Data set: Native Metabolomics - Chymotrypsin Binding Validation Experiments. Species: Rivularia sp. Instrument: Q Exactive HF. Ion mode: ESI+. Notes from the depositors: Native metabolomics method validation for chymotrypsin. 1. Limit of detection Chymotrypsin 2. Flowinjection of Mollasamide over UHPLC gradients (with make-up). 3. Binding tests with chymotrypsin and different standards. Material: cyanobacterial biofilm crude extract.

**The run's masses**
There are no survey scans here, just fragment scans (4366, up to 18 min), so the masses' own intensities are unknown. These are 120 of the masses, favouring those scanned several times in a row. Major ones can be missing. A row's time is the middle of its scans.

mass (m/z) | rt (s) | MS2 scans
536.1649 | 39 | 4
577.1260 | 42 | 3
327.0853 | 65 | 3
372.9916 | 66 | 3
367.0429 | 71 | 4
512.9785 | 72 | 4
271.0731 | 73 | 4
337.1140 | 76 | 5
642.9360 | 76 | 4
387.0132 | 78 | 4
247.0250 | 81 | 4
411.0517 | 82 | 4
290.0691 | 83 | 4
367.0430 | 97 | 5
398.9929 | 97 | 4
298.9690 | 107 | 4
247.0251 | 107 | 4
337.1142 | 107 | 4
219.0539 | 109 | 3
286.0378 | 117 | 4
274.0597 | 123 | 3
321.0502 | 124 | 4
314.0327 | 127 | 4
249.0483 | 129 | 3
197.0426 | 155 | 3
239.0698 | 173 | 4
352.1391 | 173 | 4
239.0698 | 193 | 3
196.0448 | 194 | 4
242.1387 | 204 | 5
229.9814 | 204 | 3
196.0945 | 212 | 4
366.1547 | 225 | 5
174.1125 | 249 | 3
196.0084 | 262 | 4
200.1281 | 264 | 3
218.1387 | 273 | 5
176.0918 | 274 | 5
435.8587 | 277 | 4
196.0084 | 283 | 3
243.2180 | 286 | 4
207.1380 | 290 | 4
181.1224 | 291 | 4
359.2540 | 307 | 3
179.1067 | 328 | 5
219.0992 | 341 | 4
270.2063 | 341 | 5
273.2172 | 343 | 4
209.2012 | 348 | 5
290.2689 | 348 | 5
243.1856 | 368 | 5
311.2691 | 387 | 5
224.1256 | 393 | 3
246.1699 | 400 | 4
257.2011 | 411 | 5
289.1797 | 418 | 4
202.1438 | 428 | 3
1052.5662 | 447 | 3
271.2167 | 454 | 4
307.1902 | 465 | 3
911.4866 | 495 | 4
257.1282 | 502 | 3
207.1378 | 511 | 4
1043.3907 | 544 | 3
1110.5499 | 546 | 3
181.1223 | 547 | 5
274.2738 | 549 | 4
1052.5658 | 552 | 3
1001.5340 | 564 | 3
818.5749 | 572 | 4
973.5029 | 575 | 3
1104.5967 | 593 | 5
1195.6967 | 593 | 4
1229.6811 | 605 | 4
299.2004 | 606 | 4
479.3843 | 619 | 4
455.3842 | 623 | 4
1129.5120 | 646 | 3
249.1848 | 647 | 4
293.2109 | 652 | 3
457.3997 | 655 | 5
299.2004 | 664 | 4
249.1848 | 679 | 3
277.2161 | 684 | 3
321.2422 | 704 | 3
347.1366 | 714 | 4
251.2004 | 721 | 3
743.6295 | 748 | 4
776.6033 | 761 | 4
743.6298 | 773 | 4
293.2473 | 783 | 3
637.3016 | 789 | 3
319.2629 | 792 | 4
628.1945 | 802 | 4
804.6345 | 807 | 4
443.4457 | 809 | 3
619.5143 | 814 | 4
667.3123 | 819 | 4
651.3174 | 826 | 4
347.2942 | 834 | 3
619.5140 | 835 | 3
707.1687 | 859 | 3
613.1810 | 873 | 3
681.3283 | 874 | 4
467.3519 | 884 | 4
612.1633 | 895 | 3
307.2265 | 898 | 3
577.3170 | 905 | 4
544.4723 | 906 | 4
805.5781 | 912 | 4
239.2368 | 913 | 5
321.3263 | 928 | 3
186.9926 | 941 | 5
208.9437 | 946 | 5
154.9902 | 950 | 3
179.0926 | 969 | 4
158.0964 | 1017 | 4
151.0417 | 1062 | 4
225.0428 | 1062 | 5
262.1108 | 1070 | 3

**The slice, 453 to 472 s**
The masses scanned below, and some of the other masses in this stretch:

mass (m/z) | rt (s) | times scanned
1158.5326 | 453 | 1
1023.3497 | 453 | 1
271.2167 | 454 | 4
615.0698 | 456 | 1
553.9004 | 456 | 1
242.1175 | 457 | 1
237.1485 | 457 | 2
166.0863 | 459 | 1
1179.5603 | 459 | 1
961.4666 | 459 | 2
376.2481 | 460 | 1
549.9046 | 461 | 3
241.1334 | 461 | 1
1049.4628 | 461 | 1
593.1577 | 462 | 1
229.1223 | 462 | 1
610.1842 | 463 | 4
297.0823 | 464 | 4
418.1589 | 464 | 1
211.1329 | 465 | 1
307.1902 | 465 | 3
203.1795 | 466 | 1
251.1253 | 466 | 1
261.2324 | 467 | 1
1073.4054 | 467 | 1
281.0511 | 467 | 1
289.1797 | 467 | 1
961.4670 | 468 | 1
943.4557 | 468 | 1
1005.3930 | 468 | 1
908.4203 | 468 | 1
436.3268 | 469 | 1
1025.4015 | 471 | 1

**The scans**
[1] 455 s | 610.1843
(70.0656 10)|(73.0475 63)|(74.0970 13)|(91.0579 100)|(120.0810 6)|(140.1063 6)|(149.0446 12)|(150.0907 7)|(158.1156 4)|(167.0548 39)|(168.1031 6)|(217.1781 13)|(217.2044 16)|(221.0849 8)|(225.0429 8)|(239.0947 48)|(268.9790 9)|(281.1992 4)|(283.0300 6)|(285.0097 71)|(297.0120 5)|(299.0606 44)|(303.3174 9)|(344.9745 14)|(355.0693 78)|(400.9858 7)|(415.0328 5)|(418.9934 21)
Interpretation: Likely siloxane background ion. (p = 0.95)

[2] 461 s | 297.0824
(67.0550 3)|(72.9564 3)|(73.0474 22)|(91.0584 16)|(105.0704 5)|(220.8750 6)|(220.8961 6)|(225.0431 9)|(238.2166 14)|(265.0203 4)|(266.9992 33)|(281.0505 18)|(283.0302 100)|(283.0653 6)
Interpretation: Reads as iron adduct ion (FeC10H25O4S+). (p = 0.68)

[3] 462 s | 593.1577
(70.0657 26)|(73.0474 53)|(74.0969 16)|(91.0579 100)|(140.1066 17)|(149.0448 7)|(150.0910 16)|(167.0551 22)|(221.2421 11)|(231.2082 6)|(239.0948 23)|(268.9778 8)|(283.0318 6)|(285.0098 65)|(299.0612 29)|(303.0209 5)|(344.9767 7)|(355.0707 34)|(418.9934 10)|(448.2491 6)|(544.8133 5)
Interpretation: Likely siloxane background ion. (p = 0.95)

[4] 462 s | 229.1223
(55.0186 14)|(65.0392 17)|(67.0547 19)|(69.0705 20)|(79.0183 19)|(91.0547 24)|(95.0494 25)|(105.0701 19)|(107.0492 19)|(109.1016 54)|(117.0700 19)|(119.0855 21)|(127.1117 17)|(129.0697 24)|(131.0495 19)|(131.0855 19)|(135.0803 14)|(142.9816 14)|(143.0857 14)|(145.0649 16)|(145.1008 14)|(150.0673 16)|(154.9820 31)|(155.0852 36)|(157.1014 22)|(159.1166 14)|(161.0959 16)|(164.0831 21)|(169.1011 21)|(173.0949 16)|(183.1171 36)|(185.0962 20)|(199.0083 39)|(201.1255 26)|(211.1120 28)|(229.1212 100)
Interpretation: Neutral losses: H2O to 211.1120, CH2O2 to 183.1171, C2H4O2 to 169.1011. Small ions: 157.1014 C12H13+, 145.0649 C10H9O+, 143.0857 C11H11+, 135.0803 C9H11O+, 131.0855 C10H11+, 119.0855 C9H11+, 117.0700 C9H9+, 109.1016 C8H13+, 107.0492 C7H7O+, 105.0701 C8H9+, 95.0494 C6H7O+, 91.0547 C7H7+, 79.0183 C5H3O+, 69.0705 C5H9+, 67.0547 C5H7+. Often a marker: 91.0547 (benzyl or tropylium); isomers are possible.

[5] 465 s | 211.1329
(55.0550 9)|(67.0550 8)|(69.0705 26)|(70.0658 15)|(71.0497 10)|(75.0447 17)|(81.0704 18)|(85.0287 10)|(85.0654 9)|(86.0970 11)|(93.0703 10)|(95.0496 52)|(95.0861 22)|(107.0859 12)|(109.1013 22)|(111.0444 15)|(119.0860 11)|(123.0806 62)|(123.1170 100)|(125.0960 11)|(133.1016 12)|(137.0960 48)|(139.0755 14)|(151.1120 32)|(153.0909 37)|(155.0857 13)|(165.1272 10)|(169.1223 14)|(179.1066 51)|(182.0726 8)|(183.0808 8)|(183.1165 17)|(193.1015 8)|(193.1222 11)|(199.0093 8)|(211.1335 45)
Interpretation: The ion is best explained as C12H19O3+.
Peaks:
55.0550 C4H7+ (C8H12O3 lost)
67.0550 C5H7+ (C7H12O3 lost)
69.0705 C5H9+ (C7H10O3 lost)
71.0497 C4H7O+ (C8H12O2 lost)
75.0447 C3H7O2+ (C9H12O lost)
81.0704 C6H9+ (C6H10O3 lost)
85.0287 C4H5O2+ (C8H14O lost)
85.0654 C5H9O+ (C7H10O2 lost)
93.0703 C7H9+ (C5H10O3 lost)
95.0496 C6H7O+ (C6H12O2 lost)
95.0861 C7H11+ (C5H8O3 lost)
107.0859 C8H11+ (C4H8O3 lost)
109.1013 C8H13+ (C4H6O3 lost)
111.0444 C6H7O2+ (C6H12O lost)
119.0860 C9H11+ (C3H8O3 lost)
123.0806 C8H11O+ (C4H8O2 lost)
123.1170 C9H15+ (C3H4O3 lost)
125.0960 C8H13O+ (C4H6O2 lost)
133.1016 C10H13+ (C2H6O3 lost)
137.0960 C9H13O+ (C3H6O2 lost)
139.0755 C8H11O2+ (C4H8O lost)
151.1120 C10H15O+ (C2H4O2 lost)
153.0909 C9H13O2+ (C3H6O lost)
165.1272 C11H17O+ (CH2O2 lost)
169.1223 C10H17O2+ (C2H2O lost)
179.1066 C11H15O2+ (CH4O lost)
193.1222 C12H17O2+ (H2O lost)
211.1335 C12H19O3+ precursor

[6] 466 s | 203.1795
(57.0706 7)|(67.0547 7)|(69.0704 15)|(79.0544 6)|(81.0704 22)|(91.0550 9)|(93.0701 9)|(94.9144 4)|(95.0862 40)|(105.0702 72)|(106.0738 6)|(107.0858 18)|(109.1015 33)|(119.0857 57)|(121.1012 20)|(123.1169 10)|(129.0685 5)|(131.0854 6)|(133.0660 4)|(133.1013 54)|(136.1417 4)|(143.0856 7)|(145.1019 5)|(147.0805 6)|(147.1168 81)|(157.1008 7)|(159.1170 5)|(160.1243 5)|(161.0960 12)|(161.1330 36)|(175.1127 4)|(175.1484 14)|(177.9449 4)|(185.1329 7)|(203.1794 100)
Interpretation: Composition C15H23+; not identified further. (p = 1.00).
Peaks:
57.0706 C4H9+ (C11H14 lost)
67.0547 C5H7+ (C10H16 lost)
69.0704 C5H9+ (C10H14 lost)
79.0544 C6H7+ (C9H16 lost)
81.0704 C6H9+ (C9H14 lost)
91.0550 C7H7+ (C8H16 lost)
93.0701 C7H9+ (C8H14 lost)
95.0862 C7H11+ (C8H12 lost)
105.0702 C8H9+ (C7H14 lost)
107.0858 C8H11+ (C7H12 lost)
109.1015 C8H13+ (C7H10 lost)
119.0857 C9H11+ (C6H12 lost)
121.1012 C9H13+ (C6H10 lost)
123.1169 C9H15+ (C6H8 lost)
131.0854 C10H11+ (C5H12 lost)
133.1013 C10H13+ (C5H10 lost)
145.1019 C11H13+ (C4H10 lost)
147.1168 C11H15+ (C4H8 lost)
159.1170 C12H15+ (C3H8 lost)
161.1330 C12H17+ (C3H6 lost)
175.1484 C13H19+ (C2H4 lost)
203.1794 C15H23+ precursor

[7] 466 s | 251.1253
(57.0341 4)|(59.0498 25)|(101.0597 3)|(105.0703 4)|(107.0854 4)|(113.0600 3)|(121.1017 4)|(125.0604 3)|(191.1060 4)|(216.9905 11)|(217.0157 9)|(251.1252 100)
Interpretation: Best ion formula, uncertain: C12H20NaO4+. This spectrum alone may not be enough to confirm it. (p = 0.76).
Peaks:
57.0341 C3H5O+ (C9H15NaO3 lost)
59.0498 C3H7O+ (C9H13NaO3 lost)
101.0597 C5H9O2+ (C7H11NaO2 lost)
105.0703 C8H9+
107.0854 C8H11+ (C4H9NaO4 lost)
113.0600 C6H9O2+ (C6H11NaO2 lost)
121.1017 C9H13+ (C3H7NaO4 lost)
125.0604 C7H9O2+ (C5H11NaO2 lost)
251.1252 C12H20NaO4+ precursor

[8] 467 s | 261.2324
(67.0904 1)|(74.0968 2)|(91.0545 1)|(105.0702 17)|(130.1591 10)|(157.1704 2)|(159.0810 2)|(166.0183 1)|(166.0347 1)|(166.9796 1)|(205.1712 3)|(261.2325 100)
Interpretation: Ion C17H29N2+, likely [M+H]+ of C17H28N2; structure open. (p = 0.83).
Peaks:
74.0968 C4H12N+ (C13H17N lost)
91.0545 C7H7+ (C10H22N2 lost)
105.0702 C8H9+ (C9H20N2 lost)
130.1591 C8H20N+ (C9H9N lost)
157.1704 C9H21N2+ (C8H8 lost)
205.1712 C13H21N2+ (C4H8 lost)
261.2325 C17H29N2+ precursor

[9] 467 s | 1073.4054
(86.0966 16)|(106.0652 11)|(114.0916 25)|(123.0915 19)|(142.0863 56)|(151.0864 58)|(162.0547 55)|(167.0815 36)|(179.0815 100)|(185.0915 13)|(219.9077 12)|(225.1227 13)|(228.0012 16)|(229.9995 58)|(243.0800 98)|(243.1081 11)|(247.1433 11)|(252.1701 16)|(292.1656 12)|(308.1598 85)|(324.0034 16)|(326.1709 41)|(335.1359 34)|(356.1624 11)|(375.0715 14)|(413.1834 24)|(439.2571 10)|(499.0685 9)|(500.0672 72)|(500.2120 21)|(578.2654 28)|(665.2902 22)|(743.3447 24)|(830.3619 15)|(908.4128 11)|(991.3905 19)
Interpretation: Small ions: 167.0815 C8H11N2O2+, 142.0863 C7H12NO2+, 114.0916 C6H12NO+, 106.0652 C7H8N+, 86.0966 C5H12N+. Often a marker: 86.0966 (leucine or isoleucine immonium); isomers are possible.

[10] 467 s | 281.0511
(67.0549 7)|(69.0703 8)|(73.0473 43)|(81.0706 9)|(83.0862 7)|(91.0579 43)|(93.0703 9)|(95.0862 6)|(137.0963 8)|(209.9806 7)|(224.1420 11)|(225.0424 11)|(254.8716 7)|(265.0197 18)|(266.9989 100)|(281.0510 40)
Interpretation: Likely siloxane background ion. (p = 0.95)

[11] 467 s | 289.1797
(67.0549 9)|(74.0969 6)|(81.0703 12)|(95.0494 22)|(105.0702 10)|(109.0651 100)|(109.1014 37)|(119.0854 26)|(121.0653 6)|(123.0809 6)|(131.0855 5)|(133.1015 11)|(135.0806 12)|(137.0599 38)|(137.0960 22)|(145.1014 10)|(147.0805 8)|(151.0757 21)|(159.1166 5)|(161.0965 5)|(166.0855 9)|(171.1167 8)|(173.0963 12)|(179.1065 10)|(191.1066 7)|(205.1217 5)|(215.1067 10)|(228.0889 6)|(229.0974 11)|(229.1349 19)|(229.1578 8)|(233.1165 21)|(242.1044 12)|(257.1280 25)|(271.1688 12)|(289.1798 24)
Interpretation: Composition C18H25O3+; not identified further. (p = 1.00).
Peaks:
67.0549 C5H7+
81.0703 C6H9+
95.0494 C6H7O+ (C12H18O2 lost)
105.0702 C8H9+ (C10H16O3 lost)
109.0651 C7H9O+ (C11H16O2 lost)
109.1014 C8H13+ (C10H12O3 lost)
119.0854 C9H11+ (C9H14O3 lost)
121.0653 C8H9O+ (C10H16O2 lost)
123.0809 C8H11O+ (C10H14O2 lost)
131.0855 C10H11+ (C8H14O3 lost)
133.1015 C10H13+ (C8H12O3 lost)
135.0806 C9H11O+ (C9H14O2 lost)
137.0599 C8H9O2+ (C10H16O lost)
137.0960 C9H13O+ (C9H12O2 lost)
145.1014 C11H13+ (C7H12O3 lost)
147.0805 C10H11O+ (C8H14O2 lost)
151.0757 C9H11O2+ (C9H14O lost)
159.1166 C12H15+ (C6H10O3 lost)
161.0965 C11H13O+ (C7H12O2 lost)
171.1167 C13H15+ (C5H10O3 lost)
173.0963 C12H13O+ (C6H12O2 lost)
179.1065 C11H15O2+ (C7H10O lost)
191.1066 C12H15O2+ (C6H10O lost)
215.1067 C14H15O2+ (C4H10O lost)
289.1798 C18H25O3+ precursor

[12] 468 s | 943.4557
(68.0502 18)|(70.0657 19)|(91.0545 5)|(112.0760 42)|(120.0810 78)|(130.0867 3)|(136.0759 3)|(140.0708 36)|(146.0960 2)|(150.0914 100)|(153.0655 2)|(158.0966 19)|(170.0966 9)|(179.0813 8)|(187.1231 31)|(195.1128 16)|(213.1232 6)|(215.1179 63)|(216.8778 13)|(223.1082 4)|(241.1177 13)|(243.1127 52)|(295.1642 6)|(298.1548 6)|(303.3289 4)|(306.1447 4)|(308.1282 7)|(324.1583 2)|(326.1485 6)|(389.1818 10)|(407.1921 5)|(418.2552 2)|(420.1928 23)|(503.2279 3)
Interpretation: Small ions: 170.0966 C12H12N+, 158.0966 C11H12N+, 150.0914 C9H12NO+, 140.0708 C7H10NO2+, 120.0810 C8H10N+, 112.0760 C6H10NO+, 91.0545 C7H7+, 70.0657 C4H8N+. Often a marker: 120.0810 (phenylalanine immonium), 70.0657 (proline immonium); isomers are possible.

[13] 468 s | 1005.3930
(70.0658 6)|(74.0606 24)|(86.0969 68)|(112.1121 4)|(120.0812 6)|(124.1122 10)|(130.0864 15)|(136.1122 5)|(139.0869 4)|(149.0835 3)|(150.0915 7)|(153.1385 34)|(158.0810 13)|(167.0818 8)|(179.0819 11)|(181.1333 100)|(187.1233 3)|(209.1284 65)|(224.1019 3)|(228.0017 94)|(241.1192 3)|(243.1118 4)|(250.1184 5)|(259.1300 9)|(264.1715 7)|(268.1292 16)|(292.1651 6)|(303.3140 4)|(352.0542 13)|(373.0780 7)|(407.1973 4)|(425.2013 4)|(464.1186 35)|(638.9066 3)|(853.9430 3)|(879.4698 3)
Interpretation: Small ions: 167.0818 C8H11N2O2+, 150.0915 C9H12NO+, 130.0864 C6H12NO2+, 124.1122 C8H14N+, 120.0812 C8H10N+, 86.0969 C5H12N+, 74.0606 C3H8NO+. Often a marker: 86.0969 (leucine or isoleucine immonium); isomers are possible.

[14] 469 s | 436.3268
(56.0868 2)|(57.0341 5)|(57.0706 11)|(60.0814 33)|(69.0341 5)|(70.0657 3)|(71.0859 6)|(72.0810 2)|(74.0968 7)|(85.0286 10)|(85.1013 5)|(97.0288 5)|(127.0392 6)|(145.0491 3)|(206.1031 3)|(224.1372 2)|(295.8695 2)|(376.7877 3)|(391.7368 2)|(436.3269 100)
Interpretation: Best ion formula, uncertain: C22H46NO7+. (p = 0.51).
Peaks:
57.0341 C3H5O+
57.0706 C4H9+
60.0814 C3H10N+
69.0341 C4H5O+
70.0657 C4H8N+
71.0859 C5H11+
72.0810 C4H10N+
74.0968 C4H12N+
85.0286 C4H5O2+
85.1013 C6H13+
97.0288 C5H5O2+
127.0392 C6H7O3+
145.0491 C6H9O4+
206.1031 C8H16NO5+
436.3269 C22H46NO7+ precursor

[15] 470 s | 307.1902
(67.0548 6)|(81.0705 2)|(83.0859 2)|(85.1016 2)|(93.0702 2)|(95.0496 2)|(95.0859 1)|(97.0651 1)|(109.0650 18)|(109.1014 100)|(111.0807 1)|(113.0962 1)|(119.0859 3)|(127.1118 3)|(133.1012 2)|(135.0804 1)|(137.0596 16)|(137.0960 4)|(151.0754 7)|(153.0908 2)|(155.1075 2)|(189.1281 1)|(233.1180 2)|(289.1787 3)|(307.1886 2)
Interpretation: Composition C18H27O4+; not identified further. (p = 0.99).
Peaks:
67.0548 C5H7+
109.0650 C7H9O+ (C11H18O3 lost)
109.1014 C8H13+ (C10H14O4 lost)
137.0596 C8H9O2+ (C10H18O2 lost)
137.0960 C9H13O+ (C9H14O3 lost)
151.0754 C9H11O2+ (C9H16O2 lost)
307.1886 C18H27O4+ precursor

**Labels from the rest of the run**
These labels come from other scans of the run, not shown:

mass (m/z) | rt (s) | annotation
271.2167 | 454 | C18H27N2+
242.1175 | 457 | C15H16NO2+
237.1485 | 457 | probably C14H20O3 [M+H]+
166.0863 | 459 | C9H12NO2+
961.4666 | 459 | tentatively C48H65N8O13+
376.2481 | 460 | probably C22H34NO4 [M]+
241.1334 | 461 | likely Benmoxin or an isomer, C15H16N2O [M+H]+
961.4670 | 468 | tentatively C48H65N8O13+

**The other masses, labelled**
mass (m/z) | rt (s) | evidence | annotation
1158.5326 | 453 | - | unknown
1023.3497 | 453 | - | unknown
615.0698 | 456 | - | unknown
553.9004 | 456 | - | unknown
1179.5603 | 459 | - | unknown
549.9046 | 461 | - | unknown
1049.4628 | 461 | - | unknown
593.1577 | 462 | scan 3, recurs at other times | probably a siloxane background ion (perhaps background, or a peak's tail)
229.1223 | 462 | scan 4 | unknown
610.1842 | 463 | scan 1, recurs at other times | probably a siloxane background ion (perhaps background, or a peak's tail)
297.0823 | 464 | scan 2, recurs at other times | probably an iron adduct ion (perhaps background, or a peak's tail)
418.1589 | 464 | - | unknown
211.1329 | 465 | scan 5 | C12H19O3+
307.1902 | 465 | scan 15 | C18H27O4+
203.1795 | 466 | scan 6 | C15H23+
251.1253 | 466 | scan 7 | tentatively C12H20NaO4+
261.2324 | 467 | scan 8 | probably C17H28N2 [M+H]+
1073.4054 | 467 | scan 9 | unknown
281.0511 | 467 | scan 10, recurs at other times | probably a siloxane background ion (perhaps background, or a peak's tail)
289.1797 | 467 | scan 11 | C18H25O3+
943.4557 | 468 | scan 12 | unknown
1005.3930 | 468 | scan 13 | unknown
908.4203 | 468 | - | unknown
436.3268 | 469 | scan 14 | tentatively C22H46NO7+
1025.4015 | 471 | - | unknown